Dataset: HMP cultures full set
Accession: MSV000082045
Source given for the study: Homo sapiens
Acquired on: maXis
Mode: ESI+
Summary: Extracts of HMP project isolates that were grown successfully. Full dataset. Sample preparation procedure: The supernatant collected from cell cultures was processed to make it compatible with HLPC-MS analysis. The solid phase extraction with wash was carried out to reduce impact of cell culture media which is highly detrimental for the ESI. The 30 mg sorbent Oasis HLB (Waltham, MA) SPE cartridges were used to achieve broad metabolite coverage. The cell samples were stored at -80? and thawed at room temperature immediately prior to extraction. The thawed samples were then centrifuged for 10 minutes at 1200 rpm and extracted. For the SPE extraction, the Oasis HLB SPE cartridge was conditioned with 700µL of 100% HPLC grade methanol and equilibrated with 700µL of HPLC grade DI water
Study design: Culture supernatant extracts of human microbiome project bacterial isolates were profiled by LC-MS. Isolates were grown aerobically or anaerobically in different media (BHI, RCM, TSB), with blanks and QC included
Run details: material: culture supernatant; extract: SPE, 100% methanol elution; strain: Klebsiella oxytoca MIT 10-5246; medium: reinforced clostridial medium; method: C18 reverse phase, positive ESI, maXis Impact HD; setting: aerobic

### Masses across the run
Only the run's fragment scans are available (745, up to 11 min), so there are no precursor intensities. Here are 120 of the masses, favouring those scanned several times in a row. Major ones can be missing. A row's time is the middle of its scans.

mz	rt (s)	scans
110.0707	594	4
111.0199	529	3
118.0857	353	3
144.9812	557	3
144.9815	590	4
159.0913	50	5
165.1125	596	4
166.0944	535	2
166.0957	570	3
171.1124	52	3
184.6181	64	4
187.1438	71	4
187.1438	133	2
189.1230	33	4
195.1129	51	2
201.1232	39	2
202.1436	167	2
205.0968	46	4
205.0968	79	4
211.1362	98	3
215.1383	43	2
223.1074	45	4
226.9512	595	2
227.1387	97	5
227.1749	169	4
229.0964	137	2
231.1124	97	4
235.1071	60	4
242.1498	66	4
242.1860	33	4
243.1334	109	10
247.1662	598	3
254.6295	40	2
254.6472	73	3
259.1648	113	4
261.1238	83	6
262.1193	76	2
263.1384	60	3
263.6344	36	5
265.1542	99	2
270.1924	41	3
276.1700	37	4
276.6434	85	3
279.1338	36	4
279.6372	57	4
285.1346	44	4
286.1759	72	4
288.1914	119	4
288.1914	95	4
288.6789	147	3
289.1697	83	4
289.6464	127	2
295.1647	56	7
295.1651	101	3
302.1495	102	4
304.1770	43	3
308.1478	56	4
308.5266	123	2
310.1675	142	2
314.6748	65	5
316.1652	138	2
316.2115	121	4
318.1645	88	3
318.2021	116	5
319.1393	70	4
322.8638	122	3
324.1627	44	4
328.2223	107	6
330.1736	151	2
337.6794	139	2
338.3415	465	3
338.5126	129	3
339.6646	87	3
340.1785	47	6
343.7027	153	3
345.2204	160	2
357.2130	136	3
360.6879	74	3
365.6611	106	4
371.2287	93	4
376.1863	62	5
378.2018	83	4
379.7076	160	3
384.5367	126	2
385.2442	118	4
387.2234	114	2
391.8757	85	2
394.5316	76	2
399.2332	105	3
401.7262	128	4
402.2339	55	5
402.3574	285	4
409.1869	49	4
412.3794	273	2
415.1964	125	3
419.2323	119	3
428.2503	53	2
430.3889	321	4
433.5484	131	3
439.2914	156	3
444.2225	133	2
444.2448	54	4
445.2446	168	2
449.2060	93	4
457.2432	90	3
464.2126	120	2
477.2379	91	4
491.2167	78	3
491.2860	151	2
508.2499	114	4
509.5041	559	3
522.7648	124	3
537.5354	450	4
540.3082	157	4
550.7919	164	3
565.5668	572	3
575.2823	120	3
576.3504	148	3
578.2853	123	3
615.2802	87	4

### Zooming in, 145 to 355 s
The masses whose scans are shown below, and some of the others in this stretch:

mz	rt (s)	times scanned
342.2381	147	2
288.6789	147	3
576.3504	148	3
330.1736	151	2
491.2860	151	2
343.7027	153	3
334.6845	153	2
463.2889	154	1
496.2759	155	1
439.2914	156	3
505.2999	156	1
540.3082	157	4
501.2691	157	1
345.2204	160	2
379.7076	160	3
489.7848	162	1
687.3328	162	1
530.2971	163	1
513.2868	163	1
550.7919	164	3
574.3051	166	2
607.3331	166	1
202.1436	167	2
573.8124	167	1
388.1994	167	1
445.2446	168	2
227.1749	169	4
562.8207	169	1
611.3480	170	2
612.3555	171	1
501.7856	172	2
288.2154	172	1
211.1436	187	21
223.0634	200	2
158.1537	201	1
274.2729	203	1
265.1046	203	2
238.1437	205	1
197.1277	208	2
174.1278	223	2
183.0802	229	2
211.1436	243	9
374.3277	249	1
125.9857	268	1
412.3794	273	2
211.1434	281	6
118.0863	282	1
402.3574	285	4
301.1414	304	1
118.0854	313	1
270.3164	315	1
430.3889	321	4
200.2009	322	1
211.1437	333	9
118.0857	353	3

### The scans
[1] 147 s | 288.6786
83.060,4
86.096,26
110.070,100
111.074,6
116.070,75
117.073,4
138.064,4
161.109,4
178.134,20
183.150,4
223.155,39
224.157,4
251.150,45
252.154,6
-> By mass alone: 86.096 C5H12N+. Formula: undetermined. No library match.

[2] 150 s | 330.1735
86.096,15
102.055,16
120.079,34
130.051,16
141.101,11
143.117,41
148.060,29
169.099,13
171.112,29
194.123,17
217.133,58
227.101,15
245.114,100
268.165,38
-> By mass alone: 102.055 C4H8NO2+, 86.096 C5H12N+. Formula: undetermined. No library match.

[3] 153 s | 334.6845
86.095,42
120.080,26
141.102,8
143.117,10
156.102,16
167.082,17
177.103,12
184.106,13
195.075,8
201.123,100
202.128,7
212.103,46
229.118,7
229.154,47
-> By mass alone: 86.095 C5H12N+. Formula: undetermined. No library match.

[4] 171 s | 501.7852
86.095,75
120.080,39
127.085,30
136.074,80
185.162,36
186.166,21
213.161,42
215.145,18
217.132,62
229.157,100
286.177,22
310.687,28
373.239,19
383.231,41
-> By mass alone: 86.095 C5H12N+. Formula: undetermined. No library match.

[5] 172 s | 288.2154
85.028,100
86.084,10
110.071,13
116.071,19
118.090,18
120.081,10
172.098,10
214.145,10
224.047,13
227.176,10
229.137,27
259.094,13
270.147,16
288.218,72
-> Tentative composition C15H30NO4+.

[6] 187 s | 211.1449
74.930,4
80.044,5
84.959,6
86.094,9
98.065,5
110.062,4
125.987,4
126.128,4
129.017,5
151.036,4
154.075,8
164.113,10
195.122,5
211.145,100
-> Tentative composition C11H19N2O2+. A better scan would help confirm this.

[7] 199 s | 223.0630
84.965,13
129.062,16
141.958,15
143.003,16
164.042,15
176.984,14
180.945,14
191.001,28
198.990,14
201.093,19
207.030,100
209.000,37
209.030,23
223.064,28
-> Reads as siloxane background ion. A better scan would help confirm this. Estimated probability 0.93.

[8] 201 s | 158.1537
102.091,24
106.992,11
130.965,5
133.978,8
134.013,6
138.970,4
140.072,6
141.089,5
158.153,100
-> Ion C9H20NO+, likely [M+H]+ of C9H19NO; structure open.

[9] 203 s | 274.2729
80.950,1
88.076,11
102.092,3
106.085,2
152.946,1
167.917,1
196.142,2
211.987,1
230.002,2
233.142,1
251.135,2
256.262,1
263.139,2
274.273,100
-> [M+H]+ of C16H35NO2; a weak lead is Lauryldiethanolamine, CCCCCCCCCCCCN(CCO)CCO or something close to it. Estimated probability 0.63.
Assigned peaks:
- 274.273 precursor
- 256.262 C16H34NO+ (H2O lost)
- 106.085 C4H12NO2+ (C12H24 lost)
- 102.092 C5H12NO+ (C11H24O lost)
- 88.076 C4H10NO+ (C12H26O lost)
Possible structures (probability):
- 43% Lauryldiethanolamine, CCCCCCCCCCCCN(CCO)CCO as [M+H]+
- 42% Palmitic acid, CCCCCCCCCCCCCCCC(=O)O as [M+NH4]+
- 15% not listed

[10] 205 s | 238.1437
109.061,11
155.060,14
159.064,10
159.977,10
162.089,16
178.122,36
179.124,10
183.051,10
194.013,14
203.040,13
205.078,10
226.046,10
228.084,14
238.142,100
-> Tentative composition C13H20NO3+.

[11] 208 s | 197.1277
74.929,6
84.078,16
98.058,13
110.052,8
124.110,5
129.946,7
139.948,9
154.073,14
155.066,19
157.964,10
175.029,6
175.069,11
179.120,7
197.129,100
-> Ion formula C10H17N2O2+; adduct and structure open. A better scan would help confirm this.

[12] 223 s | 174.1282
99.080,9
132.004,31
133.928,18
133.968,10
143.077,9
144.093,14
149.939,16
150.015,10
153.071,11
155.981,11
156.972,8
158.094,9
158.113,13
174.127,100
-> Ion formula C12H16N+; adduct and structure open. A better scan would help confirm this. Much of the strong signal is not assigned to this ion.

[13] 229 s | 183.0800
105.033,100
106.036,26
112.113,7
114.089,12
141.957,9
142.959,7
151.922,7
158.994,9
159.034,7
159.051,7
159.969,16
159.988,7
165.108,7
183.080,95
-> [M+H]+ of C13H10O; best candidate, uncertain: Benzophenone, O=C(c1ccccc1)c1ccccc1. Estimated probability 0.57.
Assigned peaks:
- 183.080 precursor
- 105.033 C7H5O+ (C6H6 lost)
Possible structures for C13H10O [M+H]+ (probability):
- 57% Benzophenone, O=C(c1ccccc1)c1ccccc1
- 9% Atractylodin, CC=CC#CC#CC=Cc1ccco1
- 3% 1-phenylhepta-3,5-diyn-1-one, CC#CC#CCC(=O)c1ccccc1
- 31% not listed

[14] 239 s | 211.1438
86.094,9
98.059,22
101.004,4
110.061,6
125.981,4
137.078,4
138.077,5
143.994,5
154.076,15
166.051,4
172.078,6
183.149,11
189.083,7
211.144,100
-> [M+H]+ of C11H18N2O2; a weak lead is Cyclo(proline-leucine), CC(C)CC1NC(=O)C2CCCN2C1=O or something close to it.

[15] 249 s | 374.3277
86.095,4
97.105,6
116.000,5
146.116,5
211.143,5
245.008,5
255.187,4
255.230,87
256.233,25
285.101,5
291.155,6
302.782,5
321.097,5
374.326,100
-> Ion formula C21H44NO4+; adduct and structure open. A better scan would help confirm this. Estimated probability 0.93.
Assigned peaks:
- 374.326 precursor
- 255.230 C16H31O2+ (C5H13NO2 lost)
- 146.116 C7H16NO2+
- 86.095 C5H12N+

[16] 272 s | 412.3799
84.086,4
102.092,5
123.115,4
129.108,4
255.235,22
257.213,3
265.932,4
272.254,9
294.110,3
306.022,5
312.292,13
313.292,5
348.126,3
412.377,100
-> Tentative composition C25H50NO3+. A better scan would help confirm this.

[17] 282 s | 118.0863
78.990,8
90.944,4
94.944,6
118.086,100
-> Ion formula C5H12NO2+; adduct and structure open.

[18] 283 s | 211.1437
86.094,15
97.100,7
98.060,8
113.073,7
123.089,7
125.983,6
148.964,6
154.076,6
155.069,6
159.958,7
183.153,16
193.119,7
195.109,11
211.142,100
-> Ion C11H19N2O2+, likely [M+H]+ of C11H18N2O2; structure open.

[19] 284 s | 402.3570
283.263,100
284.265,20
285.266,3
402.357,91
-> [M]+ of C23H48NO4; probably 2-hexadecanoyloxyethyl-bis(2-hydroxyethyl)-methylazanium, CCCCCCCCCCCCCCCC(=O)OCC[N+](C)(CCO)CCO or a near isomer. Estimated probability 0.70.
Assigned peaks:
- 402.357 precursor
- 283.263 C18H35O2+ (C5H13NO2 lost)

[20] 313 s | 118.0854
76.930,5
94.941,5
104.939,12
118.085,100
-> Tentative composition C5H12NO2+. A better scan would help confirm this.

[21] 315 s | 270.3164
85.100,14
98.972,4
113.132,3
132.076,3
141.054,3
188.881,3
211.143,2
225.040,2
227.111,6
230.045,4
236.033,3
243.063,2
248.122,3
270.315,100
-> Ion formula C18H40N+; adduct and structure open.

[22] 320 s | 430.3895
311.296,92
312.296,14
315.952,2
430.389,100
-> [M]+ of C25H52NO4; a weak lead is bis(2-hydroxyethyl)-methyl-(2-octadecanoyloxyethyl)azanium, CCCCCCCCCCCCCCCCCC(=O)OCC[N+](C)(CCO)CCO or something close to it. Estimated probability 0.62.
Assigned peaks:
- 430.389 precursor
- 311.296 C20H39O2+ (C5H13NO2 lost)

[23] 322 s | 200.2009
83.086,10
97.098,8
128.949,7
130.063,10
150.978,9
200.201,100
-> Ion formula C12H26NO+; adduct and structure open.

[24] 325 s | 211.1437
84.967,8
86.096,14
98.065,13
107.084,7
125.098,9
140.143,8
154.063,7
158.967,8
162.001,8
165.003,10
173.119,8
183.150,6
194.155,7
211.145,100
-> Ion C11H19N2O2+, likely [M+H]+ of C11H18N2O2; structure open.

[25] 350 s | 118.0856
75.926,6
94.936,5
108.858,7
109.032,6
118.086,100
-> Tentative composition C5H12NO2+.

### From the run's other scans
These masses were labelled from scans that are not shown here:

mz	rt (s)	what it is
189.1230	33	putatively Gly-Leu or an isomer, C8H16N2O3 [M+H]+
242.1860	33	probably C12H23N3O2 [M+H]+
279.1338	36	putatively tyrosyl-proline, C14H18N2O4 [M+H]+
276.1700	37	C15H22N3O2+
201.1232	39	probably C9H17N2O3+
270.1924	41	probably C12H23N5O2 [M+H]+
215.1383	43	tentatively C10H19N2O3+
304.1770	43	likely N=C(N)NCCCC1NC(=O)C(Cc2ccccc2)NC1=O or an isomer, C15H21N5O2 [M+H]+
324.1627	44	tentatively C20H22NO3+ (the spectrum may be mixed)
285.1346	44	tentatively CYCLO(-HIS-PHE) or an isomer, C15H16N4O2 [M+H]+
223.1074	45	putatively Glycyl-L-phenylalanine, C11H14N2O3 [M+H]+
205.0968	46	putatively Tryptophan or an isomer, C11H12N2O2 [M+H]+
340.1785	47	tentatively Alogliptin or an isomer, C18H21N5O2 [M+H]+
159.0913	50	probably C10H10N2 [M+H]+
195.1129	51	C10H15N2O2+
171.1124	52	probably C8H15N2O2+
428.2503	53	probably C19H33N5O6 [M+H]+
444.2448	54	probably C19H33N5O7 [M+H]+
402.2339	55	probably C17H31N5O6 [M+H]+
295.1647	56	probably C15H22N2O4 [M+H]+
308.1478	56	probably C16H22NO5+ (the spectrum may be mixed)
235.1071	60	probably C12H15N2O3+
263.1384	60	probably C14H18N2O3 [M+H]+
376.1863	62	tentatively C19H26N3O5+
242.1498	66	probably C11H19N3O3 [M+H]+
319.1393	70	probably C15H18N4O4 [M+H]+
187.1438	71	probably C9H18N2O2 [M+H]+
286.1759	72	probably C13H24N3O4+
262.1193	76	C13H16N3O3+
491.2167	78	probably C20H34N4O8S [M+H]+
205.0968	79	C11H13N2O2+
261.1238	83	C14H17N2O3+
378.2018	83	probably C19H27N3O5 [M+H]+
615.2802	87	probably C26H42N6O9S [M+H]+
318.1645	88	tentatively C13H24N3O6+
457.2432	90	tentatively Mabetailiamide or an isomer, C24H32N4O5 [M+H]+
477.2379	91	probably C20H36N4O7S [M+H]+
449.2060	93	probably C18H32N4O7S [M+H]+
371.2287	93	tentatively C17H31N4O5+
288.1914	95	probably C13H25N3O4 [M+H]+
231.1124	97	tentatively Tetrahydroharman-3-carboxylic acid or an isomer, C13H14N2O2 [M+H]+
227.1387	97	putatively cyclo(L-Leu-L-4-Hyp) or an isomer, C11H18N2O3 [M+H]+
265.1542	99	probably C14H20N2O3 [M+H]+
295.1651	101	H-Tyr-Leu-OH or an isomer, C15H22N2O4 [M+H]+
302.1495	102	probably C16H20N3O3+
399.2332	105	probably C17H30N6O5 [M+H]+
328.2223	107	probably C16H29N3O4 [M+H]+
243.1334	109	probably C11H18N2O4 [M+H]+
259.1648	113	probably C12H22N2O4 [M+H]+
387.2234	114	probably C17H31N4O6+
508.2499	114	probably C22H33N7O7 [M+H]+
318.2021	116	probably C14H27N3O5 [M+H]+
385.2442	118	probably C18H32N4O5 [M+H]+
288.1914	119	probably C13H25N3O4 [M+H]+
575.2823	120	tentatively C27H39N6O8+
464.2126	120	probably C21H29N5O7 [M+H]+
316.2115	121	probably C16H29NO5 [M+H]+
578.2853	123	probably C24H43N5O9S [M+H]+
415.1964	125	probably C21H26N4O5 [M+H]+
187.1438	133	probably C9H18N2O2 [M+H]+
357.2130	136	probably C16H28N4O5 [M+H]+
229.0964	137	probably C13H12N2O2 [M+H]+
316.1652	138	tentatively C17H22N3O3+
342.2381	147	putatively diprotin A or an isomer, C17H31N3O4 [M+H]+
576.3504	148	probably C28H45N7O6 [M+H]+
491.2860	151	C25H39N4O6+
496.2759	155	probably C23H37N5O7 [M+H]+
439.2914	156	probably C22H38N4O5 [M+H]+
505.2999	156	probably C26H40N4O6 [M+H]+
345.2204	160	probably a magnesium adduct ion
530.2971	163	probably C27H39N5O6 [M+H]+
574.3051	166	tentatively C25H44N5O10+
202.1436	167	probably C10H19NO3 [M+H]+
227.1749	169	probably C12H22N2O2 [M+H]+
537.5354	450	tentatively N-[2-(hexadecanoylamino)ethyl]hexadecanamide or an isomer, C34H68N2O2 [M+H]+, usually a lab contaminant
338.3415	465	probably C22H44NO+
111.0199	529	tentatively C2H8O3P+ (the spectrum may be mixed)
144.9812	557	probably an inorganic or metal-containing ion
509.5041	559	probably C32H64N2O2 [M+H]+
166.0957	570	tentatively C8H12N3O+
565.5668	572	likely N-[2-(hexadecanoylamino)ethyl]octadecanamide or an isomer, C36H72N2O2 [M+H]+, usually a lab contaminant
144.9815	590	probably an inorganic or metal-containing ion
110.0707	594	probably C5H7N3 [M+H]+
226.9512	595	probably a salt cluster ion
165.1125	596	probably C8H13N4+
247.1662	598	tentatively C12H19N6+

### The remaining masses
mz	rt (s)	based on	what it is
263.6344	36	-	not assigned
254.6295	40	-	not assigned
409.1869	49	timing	probably [2M+H]+ of the molecule that gives 205.0968 (putatively Tryptophan or an isomer)
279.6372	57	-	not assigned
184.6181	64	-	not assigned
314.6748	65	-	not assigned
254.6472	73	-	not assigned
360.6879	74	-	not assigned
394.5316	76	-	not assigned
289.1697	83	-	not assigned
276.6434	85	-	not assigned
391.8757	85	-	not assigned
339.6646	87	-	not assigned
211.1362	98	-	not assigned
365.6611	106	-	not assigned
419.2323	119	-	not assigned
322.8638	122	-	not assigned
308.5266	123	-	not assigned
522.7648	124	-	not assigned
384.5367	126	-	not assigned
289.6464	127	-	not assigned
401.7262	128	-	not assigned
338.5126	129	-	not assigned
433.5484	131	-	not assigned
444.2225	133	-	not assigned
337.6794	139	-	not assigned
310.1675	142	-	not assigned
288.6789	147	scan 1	not assigned
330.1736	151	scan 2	not assigned
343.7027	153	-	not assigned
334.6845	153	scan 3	not assigned
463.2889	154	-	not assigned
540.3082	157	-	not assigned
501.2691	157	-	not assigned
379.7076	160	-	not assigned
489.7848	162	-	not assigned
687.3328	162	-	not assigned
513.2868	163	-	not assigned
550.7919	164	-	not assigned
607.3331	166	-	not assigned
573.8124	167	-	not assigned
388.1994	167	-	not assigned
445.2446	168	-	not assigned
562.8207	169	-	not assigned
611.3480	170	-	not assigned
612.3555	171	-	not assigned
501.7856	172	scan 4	not assigned
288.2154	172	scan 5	tentatively C15H30NO4+
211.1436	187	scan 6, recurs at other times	tentatively C11H19N2O2+ (perhaps background, or a peak's tail)
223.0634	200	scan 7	probably a siloxane background ion
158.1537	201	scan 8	probably C9H19NO [M+H]+
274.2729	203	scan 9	tentatively Lauryldiethanolamine or an isomer, C16H35NO2 [M+H]+, usually a lab contaminant
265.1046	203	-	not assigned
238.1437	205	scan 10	tentatively C13H20NO3+
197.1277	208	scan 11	probably C10H17N2O2+
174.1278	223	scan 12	probably C12H16N+ (the spectrum may be mixed)
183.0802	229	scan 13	tentatively Benzophenone, C13H10O [M+H]+, usually a lab contaminant
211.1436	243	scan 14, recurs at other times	tentatively Cyclo(proline-leucine) or an isomer, C11H18N2O2 [M+H]+ (perhaps background, or a peak's tail)
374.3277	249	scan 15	probably C21H44NO4+
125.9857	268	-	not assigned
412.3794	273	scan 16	tentatively C25H50NO3+
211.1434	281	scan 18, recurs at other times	probably C11H18N2O2 [M+H]+ (perhaps background, or a peak's tail)
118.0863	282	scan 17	probably C5H12NO2+
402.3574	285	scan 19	likely 2-hexadecanoyloxyethyl-bis(2-hydroxyethyl)-methylazanium or an isomer, C23H48NO4 [M]+, usually a lab contaminant
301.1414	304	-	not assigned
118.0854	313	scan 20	tentatively C5H12NO2+
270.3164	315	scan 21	probably C18H40N+
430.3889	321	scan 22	tentatively bis(2-hydroxyethyl)-methyl-(2-octadecanoyloxyethyl)azanium or an isomer, C25H52NO4 [M]+, usually a lab contaminant
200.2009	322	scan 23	probably C12H26NO+
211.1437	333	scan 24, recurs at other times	probably C11H18N2O2 [M+H]+ (perhaps background, or a peak's tail)
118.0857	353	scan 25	tentatively C5H12NO2+
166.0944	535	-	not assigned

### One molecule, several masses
- At 46 s, 2 masses probably come from one molecule, putatively Tryptophan or an isomer (C11H12N2O2): 205.0968 [M+H]+ and 409.1869 [2M+H]+.